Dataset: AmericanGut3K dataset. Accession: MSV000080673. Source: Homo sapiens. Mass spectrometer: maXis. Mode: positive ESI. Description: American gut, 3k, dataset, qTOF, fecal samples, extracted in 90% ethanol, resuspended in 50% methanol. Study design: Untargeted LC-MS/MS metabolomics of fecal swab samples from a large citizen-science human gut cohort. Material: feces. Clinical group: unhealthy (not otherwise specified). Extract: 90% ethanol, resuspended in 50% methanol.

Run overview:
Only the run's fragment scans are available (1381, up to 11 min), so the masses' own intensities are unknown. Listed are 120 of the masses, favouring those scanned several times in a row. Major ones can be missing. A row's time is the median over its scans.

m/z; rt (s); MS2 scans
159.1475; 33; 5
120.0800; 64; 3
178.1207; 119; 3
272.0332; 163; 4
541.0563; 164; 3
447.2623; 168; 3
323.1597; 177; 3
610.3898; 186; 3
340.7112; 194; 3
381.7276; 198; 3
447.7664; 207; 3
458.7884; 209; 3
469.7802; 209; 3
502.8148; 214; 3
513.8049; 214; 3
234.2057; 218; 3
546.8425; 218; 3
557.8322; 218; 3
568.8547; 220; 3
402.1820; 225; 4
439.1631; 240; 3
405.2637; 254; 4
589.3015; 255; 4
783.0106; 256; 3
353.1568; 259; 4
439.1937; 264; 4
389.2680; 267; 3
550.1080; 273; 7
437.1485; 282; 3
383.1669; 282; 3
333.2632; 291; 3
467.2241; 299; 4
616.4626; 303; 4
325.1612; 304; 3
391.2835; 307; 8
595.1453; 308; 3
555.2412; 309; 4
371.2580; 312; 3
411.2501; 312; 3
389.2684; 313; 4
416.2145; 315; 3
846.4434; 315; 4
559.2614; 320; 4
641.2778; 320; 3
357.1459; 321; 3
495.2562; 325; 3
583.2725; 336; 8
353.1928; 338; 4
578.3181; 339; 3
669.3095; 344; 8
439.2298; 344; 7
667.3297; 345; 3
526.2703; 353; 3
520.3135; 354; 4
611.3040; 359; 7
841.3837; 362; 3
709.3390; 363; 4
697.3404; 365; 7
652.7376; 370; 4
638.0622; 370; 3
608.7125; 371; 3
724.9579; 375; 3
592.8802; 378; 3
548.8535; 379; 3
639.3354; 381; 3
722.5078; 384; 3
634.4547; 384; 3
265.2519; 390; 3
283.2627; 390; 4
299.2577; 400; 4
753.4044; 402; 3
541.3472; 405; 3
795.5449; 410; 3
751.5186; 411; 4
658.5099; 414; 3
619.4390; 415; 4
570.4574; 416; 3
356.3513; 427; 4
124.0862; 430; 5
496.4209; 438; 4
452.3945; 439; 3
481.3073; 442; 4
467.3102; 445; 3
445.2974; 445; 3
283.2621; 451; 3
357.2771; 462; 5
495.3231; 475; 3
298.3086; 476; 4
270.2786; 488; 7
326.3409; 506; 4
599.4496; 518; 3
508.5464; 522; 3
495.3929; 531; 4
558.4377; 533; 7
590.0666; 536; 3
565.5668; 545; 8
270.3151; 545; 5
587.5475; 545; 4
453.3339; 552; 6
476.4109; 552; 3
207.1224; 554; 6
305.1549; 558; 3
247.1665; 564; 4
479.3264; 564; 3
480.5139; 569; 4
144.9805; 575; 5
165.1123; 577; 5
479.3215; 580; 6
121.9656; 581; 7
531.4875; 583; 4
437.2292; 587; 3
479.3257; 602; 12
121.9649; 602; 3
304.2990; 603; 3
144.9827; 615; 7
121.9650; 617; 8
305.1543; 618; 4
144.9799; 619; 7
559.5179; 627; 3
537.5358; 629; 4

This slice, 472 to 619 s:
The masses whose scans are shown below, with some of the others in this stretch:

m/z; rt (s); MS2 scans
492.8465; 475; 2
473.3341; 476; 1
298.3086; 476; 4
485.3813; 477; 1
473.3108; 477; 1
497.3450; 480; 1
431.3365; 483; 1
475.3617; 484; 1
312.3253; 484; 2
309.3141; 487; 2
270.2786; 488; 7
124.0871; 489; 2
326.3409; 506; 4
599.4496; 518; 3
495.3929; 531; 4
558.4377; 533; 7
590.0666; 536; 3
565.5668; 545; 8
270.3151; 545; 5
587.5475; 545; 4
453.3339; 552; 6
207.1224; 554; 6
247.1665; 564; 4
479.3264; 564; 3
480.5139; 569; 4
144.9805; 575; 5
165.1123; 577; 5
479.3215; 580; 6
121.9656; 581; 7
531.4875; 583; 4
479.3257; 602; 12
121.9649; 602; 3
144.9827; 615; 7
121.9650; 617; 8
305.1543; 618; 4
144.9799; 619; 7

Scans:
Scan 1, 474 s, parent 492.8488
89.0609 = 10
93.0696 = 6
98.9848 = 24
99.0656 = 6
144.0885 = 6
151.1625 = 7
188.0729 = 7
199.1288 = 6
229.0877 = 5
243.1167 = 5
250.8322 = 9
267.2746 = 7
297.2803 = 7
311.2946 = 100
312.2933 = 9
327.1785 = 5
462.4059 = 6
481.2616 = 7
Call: By mass alone: 99.0656 C3H7N4+, 93.0696 C7H9+. No formula scored well. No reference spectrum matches.

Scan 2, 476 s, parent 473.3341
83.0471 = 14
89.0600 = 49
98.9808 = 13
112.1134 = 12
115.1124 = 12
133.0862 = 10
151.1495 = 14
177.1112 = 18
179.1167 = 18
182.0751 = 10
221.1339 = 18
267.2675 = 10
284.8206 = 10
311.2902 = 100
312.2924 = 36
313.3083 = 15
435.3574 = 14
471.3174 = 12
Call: Tentative composition C28H45N2O4+. This scan alone may not settle the call.

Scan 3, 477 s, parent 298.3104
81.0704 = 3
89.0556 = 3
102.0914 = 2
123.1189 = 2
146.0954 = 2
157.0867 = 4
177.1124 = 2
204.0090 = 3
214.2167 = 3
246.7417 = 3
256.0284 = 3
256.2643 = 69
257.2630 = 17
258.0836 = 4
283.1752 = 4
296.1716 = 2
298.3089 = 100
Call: Neutral losses: C3H6 to 256.2643. C19H40NO+; most likely C19H39NO as [M+H]+. No structure assigned. Class: Fatty Acyls. This scan alone may not settle the call.
Ranked candidates for C19H39NO [M+H]+: Hexadecanoic acid propylamide, CCCCCCCCCCCCCCCC(=O)NCCC, p=20%; N,N-dimethylheptadecanamide, CCCCCCCCCCCCCCCCC(=O)N(C)C, p=10%; not listed, p=70%

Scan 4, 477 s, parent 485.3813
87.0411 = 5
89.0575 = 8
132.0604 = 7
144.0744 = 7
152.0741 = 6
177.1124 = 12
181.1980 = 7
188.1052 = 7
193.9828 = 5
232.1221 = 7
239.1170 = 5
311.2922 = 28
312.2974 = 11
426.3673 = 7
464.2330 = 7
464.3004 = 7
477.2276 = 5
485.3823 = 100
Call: Tentative composition C28H53O6+. This scan alone may not settle the call.

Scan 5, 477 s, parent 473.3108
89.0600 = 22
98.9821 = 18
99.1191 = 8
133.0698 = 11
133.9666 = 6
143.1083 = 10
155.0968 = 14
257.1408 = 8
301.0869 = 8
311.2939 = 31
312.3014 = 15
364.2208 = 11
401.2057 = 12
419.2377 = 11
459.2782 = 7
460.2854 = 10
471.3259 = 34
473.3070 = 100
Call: Tentative composition C25H45O8+. This scan alone may not settle the call.

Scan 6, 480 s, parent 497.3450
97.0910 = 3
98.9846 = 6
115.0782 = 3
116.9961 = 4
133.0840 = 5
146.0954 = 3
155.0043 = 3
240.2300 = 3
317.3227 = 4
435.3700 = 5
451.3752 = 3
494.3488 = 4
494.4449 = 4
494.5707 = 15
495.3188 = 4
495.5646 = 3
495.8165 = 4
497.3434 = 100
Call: Tentative composition C28H49O7+. This scan alone may not settle the call.

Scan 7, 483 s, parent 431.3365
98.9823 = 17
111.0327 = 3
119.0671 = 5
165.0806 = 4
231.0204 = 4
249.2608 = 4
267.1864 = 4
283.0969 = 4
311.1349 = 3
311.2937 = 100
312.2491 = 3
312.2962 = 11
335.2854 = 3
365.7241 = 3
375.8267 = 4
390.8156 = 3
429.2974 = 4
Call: Composition C24H47O6+; not identified further. This scan alone may not settle the call.

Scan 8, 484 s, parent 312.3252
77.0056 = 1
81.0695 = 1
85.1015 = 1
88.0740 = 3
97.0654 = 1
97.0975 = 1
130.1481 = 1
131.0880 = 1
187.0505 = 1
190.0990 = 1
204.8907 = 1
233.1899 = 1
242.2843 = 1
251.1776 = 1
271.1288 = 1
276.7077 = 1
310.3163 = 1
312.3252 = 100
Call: Fragment formulas: 242.2843 C16H36N+, 97.0654 C6H9O+, 85.1015 C6H13+, 81.0695 C6H9+. Tentative composition C20H42NO+.

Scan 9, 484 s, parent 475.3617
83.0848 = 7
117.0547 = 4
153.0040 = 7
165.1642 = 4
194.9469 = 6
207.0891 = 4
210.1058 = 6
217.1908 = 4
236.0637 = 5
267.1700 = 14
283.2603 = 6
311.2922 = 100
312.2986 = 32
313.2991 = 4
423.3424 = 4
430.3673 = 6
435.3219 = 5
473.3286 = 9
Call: Tentative composition C26H51O7+. This scan alone may not settle the call.

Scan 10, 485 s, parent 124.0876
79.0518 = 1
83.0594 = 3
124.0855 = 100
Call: Tentative composition C6H10N3+. This scan alone may not settle the call.

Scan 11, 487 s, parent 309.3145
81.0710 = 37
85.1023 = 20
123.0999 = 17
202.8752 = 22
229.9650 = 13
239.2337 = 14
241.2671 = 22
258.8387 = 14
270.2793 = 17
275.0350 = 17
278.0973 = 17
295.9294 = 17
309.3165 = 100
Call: Tentative composition C21H41O+. This scan alone may not settle the call.

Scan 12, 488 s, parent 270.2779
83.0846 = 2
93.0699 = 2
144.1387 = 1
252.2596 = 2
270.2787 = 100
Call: Peaks explained: 93.0699 C7H9+, 83.0846 C6H11+. Tentative composition C17H36NO+.
Ranked candidates for C17H35NO [M+H]+: Capsi-amide, CC(=O)NCCCCCCCCCCCCC(C)C, p=14%; not listed, p=86%

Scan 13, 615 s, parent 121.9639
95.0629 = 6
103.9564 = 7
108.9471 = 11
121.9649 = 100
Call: Reads as inorganic or metal-containing ion.

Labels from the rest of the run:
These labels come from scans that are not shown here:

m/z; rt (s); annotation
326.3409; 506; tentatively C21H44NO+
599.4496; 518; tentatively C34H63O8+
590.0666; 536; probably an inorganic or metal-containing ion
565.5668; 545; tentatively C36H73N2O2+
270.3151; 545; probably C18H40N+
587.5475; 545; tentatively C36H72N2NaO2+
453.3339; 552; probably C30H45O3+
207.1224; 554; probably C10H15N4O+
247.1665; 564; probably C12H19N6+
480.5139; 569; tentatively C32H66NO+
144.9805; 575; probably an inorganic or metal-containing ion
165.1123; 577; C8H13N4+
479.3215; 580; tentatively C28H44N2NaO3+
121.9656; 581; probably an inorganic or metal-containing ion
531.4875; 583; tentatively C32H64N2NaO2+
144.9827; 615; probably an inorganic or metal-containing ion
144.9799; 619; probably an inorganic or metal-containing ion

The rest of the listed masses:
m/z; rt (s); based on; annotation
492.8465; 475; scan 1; unlabelled
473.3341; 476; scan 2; tentatively C28H45N2O4+
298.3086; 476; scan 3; probably C19H39NO [M+H]+
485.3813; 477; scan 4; tentatively C28H53O6+
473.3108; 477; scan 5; tentatively C25H45O8+
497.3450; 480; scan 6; tentatively C28H49O7+
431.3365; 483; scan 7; probably C24H47O6+
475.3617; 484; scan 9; tentatively C26H51O7+
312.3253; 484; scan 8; tentatively C20H42NO+
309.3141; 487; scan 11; tentatively C21H41O+
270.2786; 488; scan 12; tentatively C17H36NO+
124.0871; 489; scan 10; tentatively C6H10N3+
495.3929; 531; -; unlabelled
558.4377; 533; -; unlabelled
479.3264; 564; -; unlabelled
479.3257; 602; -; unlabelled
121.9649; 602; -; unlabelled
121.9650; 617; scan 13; probably an inorganic or metal-containing ion
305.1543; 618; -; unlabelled